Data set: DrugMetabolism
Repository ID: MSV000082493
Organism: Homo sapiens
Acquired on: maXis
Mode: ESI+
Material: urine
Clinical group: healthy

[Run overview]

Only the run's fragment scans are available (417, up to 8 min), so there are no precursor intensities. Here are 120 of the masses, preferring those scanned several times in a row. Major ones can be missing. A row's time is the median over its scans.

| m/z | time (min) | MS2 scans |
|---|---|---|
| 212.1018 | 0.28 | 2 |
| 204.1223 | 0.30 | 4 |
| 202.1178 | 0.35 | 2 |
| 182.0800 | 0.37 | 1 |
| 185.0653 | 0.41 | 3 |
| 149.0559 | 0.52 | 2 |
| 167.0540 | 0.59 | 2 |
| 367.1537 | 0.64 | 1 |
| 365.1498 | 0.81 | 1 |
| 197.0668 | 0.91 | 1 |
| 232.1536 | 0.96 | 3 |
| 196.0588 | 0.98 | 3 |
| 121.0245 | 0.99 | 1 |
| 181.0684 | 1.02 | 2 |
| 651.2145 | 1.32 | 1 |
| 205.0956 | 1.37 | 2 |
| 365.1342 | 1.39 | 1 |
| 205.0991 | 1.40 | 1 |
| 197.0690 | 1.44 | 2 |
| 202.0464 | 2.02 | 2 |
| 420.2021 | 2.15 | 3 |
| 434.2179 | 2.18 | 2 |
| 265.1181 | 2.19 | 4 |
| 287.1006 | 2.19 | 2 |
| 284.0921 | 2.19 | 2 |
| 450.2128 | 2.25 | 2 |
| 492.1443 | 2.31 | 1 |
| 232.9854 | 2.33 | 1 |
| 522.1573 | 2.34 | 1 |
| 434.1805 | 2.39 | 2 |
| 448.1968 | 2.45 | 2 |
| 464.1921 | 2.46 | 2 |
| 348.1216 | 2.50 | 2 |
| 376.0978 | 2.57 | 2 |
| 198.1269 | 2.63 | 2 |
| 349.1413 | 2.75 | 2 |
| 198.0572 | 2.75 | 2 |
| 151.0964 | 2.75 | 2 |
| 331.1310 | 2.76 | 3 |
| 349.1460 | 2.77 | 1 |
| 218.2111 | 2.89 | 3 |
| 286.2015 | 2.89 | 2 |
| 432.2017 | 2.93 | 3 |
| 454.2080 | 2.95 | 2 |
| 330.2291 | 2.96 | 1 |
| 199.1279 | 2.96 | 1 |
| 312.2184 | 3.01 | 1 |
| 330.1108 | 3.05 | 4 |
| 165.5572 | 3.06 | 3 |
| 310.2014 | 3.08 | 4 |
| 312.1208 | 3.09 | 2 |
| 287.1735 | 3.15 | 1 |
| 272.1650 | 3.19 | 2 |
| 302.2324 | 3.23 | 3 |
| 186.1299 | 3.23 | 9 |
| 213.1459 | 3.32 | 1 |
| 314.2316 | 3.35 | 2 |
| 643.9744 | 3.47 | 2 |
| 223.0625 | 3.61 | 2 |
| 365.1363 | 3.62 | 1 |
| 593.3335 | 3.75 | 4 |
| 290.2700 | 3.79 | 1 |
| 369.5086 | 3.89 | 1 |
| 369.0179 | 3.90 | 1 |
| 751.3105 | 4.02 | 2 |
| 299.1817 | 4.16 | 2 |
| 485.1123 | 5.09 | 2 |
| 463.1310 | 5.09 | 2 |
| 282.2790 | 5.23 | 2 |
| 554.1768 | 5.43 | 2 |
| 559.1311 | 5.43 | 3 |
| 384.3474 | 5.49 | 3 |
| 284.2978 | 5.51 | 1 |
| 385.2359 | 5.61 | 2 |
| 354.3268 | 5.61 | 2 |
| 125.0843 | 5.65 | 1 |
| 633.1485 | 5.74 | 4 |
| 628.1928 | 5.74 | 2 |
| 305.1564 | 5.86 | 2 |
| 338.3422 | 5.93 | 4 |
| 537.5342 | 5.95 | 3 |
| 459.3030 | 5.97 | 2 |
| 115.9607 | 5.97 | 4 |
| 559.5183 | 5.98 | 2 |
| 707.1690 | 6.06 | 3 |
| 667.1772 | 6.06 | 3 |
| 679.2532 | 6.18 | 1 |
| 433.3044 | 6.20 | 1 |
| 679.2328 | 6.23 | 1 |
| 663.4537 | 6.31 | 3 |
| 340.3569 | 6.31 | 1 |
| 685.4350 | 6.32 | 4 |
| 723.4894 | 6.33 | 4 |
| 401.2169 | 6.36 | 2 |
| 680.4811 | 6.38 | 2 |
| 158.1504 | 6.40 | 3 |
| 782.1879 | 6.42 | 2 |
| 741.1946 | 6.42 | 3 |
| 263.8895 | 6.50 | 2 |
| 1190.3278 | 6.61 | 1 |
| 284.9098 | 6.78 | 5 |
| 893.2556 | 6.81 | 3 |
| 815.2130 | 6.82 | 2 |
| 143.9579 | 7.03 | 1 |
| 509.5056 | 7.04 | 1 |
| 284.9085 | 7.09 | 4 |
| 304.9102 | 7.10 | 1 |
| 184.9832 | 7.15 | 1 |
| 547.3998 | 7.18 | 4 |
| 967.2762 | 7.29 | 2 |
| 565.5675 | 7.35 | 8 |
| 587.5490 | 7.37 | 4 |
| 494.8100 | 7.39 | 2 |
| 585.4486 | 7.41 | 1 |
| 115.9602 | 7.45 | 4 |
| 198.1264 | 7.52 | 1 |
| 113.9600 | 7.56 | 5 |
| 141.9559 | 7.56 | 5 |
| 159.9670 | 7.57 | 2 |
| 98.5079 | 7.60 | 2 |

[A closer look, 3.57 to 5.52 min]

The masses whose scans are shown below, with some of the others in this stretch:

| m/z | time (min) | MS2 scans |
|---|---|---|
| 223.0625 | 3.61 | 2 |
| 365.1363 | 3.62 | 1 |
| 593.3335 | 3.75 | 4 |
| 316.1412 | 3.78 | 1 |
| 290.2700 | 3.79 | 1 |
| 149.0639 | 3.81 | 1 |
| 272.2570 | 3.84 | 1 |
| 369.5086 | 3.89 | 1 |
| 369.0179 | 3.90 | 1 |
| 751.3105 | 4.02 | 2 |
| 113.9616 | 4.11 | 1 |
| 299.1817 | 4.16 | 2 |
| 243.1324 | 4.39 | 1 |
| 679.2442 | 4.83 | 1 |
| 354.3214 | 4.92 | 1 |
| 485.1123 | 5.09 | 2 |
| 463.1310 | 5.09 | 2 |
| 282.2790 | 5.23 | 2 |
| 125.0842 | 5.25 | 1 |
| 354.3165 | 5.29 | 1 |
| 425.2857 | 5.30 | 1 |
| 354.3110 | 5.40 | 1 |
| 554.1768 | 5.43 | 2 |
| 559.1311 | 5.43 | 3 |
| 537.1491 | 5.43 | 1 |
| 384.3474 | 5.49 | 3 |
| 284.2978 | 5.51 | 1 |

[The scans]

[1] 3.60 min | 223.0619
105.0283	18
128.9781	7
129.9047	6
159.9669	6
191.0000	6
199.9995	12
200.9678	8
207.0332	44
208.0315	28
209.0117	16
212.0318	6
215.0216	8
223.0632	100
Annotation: Reads as siloxane background ion. A better scan would help confirm this. (p = 0.93)

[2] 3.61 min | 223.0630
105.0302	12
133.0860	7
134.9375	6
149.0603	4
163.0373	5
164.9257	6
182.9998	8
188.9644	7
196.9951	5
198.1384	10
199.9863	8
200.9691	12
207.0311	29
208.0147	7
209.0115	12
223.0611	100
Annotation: Reads as siloxane background ion. A better scan would help confirm this. (p = 0.93)

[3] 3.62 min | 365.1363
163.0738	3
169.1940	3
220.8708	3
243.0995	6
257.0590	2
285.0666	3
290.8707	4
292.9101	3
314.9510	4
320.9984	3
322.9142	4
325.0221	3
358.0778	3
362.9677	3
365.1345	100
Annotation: Best ion formula, uncertain: C20H22NaO5+. Another ion of the same compound would help confirm this.

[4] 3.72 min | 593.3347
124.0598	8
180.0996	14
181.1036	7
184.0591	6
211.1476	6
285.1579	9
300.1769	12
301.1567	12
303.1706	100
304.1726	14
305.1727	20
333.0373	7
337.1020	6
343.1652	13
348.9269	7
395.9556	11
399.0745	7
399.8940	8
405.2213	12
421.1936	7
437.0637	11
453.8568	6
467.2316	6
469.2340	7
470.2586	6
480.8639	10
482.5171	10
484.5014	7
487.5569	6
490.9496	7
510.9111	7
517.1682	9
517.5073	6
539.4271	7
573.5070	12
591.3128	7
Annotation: Ion C33H45N4O6+, likely [M+H]+ of C33H44N4O6; structure open. (p = 0.79). Class: Tetrapyrroles and derivatives.
Ranked candidates for C33H44N4O6 [M+H]+: Urobilinogen, CCC1=C(C)C(Cc2[nH]c(Cc3[nH]c(CC4NC(=O)C(C)=C4CC)c(C)c3CCC(=O)O)c(CCC(=O)O)c2C)NC1=O 47%; CCC1=C(C)C(Cc2[nH]c(Cc3[nH]c(C=C4NC(=O)C(C)C4CC)c(C)c3CCC(=O)O)c(CCC(O)O)c2C)=NC1=O 4%; CCC1=C(C)C(Cc2[nH]c(Cc3[nH]c(C=C4NC(=O)C(C)C4CC)c(C)c3CCC(=O)O)c(CCC(=O)O)c2C)NC1=O 3%; other 46%
Peak formulas, by exact mass: 124.0598 C3H10NO4+; 184.0591 C8H10NO4+; 211.1476 C16H19+; 285.1579 C17H21N2O2+; 300.1769 C15H26NO5+; 301.1567 C22H21O+; 337.1020 C20H17O5+; 470.2586 C26H36N3O5+

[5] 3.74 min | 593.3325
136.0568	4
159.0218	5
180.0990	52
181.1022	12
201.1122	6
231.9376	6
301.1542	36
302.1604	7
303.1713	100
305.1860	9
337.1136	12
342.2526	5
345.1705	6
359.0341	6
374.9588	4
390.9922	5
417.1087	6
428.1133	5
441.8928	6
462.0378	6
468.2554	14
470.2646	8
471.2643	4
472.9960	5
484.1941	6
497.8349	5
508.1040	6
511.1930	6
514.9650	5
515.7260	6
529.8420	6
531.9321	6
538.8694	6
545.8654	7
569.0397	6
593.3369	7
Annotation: Ion C33H45N4O6+, likely [M+H]+ of C33H44N4O6; structure open. (p = 0.89).
Ranked candidates for C33H44N4O6 [M+H]+: Urobilinogen, CCC1=C(C)C(Cc2[nH]c(Cc3[nH]c(CC4NC(=O)C(C)=C4CC)c(C)c3CCC(=O)O)c(CCC(=O)O)c2C)NC1=O 47%; CCC1=C(C)C(Cc2[nH]c(Cc3[nH]c(CC4NC(=O)C(CC)=C4C)c(C)c3CCC(=O)O)c(CCC(=O)O)c2C)NC1=O 3%; other 50%
Peak formulas, by exact mass: 342.2526 C21H32N3O+; 468.2554 C31H34NO3+; 471.2643 C30H35N2O3+; 593.3369 C33H45N4O6+ (precursor)

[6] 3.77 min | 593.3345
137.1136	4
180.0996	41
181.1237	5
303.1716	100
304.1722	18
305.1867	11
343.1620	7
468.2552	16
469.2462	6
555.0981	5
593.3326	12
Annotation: [M+H]+ of C33H44N4O6; best candidate, uncertain: Urobilinogen, CCC1=C(C)C(Cc2[nH]c(Cc3[nH]c(CC4NC(=O)C(C)=C4CC)c(C)c3CCC(=O)O)c(CCC(=O)O)c2C)NC1=O. (p = 0.68).
Ranked candidates for C33H44N4O6 [M+H]+: Urobilinogen, CCC1=C(C)C(Cc2[nH]c(Cc3[nH]c(CC4NC(=O)C(C)=C4CC)c(C)c3CCC(=O)O)c(CCC(=O)O)c2C)NC1=O 68%; CCC1=C(C)C(Cc2[nH]c(Cc3[nH]c(CC4NC(=O)C(CC)=C4C)c(C)c3CCC(=O)O)c(CCC(=O)O)c2C)NC1=O 6%; other 26%
Peak formulas, by exact mass: 468.2552 C31H34NO3+; 593.3326 C33H45N4O6+ (precursor)

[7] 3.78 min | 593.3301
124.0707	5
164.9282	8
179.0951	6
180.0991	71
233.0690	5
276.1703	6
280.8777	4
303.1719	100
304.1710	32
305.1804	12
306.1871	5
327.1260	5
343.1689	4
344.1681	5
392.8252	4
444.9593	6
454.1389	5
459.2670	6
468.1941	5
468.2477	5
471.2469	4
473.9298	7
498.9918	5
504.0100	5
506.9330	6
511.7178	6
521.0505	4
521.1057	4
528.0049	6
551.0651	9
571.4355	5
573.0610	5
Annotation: Ion C33H45N4O6+, likely [M+H]+ of C33H44N4O6; structure open. (p = 0.89).
Ranked candidates for C33H44N4O6 [M+H]+: Urobilinogen, CCC1=C(C)C(Cc2[nH]c(Cc3[nH]c(CC4NC(=O)C(C)=C4CC)c(C)c3CCC(=O)O)c(CCC(=O)O)c2C)NC1=O 47%; CCC1=C(C)C(Cc2[nH]c(Cc3[nH]c(CC4NC(=O)C(CC)=C4C)c(C)c3CCC(=O)O)c(CCC(=O)O)c2C)NC1=O 5%; CCC1=C(C)C(Cc2[nH]c(Cc3[nH]c(C=C4NC(=O)C(C)C4CC)c(C)c3CCC(=O)O)c(CCC(=O)O)c2C)NC1=O 3%; other 45%
Peak formulas, by exact mass: 233.0690 C15H9N2O+; 276.1703 C15H22N3O2+; 305.1804 C12H25N4O5+; 327.1260 C13H19N4O6+; 343.1689 C24H23O2+

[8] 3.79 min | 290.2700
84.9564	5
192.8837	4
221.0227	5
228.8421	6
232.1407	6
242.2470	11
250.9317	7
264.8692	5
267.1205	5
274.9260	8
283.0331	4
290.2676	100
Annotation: Best ion formula, uncertain: C16H36NO3+. A better scan would help confirm this.

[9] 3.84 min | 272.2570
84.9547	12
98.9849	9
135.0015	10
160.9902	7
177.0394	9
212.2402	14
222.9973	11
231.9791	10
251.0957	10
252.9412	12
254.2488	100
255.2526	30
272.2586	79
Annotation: Best ion formula, uncertain: C16H34NO2+. (p = 0.77).
Ranked candidates for C16H33NO2 [M+H]+: 3-dehydrohexadecasphinganine, CCCCCCCCCCCCCC(=O)C(N)CO 10%; other 90%
Peak formulas, by exact mass: 254.2488 C16H32NO+ (loss of H2O); 272.2586 C16H34NO2+ (precursor)

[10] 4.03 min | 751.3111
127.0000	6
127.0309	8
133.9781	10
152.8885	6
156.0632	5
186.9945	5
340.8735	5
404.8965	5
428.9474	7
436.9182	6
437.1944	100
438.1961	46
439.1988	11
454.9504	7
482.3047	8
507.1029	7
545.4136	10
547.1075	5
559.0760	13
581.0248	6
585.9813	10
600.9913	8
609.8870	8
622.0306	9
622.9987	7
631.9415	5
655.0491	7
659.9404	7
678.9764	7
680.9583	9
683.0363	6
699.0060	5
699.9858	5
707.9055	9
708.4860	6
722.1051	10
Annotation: No annotation.

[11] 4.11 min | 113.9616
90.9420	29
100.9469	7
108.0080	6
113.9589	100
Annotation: Reads as inorganic or metal-containing ion. (p = 0.80)

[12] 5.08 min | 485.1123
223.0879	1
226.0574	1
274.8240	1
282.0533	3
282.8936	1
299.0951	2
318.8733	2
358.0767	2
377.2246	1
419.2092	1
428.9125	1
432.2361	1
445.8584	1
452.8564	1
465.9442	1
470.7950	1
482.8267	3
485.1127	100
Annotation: Best ion formula, uncertain: C23H21F3N2NaO3S+. Another ion of the same compound would help confirm this.

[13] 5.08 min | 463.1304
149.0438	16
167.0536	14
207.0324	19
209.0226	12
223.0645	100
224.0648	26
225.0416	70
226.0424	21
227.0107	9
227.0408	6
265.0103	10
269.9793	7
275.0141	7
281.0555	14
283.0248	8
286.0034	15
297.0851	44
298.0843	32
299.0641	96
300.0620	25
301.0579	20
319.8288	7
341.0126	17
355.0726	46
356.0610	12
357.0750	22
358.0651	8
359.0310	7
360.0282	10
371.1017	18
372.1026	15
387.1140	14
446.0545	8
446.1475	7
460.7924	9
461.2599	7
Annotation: Reads as siloxane background ion. (p = 0.71)

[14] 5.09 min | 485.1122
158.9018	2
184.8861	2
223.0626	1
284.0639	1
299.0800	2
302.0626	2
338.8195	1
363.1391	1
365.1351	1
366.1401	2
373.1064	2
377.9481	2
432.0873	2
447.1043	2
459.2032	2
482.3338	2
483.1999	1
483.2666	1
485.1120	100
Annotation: Best ion formula, uncertain: C23H21F3N2NaO3S+. Another ion of the same compound would help confirm this.

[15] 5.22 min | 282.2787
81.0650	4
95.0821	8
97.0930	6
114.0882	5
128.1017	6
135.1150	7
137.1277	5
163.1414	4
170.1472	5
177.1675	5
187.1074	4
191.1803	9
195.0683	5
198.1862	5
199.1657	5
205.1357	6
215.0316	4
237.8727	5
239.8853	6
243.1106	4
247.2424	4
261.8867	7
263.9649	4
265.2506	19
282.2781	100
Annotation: Best ion formula, uncertain: C18H36NO+.

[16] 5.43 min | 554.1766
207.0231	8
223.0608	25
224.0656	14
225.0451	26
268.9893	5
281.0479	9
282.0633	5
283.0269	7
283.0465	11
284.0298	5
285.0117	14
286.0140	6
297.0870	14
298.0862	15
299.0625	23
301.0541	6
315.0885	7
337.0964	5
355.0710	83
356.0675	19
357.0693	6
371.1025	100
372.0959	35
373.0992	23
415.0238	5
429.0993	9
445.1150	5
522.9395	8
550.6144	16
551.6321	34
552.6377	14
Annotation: Reads as siloxane background ion. A better scan would help confirm this. (p = 0.92)

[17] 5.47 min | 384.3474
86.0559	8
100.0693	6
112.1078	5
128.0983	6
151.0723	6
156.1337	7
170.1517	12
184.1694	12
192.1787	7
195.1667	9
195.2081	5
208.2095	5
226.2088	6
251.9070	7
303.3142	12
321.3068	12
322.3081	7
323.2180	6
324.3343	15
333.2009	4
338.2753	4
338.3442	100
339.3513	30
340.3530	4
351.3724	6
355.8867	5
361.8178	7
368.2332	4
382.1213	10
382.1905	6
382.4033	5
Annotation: The ion is C23H46NO3+.

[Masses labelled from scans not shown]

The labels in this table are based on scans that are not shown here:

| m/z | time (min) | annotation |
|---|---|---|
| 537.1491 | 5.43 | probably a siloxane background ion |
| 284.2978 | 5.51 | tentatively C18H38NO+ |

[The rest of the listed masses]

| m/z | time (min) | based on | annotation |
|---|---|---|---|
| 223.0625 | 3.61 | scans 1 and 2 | probably a siloxane background ion |
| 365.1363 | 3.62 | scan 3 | tentatively C20H22NaO5+ |
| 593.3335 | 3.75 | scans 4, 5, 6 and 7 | tentatively Urobilinogen, C33H44N4O6 [M+H]+ |
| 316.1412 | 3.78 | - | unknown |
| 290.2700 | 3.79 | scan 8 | tentatively C16H36NO3+ |
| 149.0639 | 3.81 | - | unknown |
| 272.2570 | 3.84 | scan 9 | tentatively C16H34NO2+ |
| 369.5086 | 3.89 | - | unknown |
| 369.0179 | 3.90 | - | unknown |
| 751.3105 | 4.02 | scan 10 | unknown |
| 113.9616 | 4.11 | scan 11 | probably an inorganic or metal-containing ion |
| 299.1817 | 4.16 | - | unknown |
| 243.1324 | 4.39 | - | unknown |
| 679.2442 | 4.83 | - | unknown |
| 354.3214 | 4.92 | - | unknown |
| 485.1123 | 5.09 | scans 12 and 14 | tentatively C23H21F3N2NaO3S+ |
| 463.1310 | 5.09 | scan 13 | probably a siloxane background ion |
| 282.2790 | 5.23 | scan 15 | tentatively C18H36NO+ |
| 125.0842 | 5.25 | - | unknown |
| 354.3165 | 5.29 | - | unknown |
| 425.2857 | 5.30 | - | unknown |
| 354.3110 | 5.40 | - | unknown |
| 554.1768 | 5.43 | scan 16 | probably a siloxane background ion |
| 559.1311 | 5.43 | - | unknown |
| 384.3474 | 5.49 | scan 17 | probably C23H46NO3+ |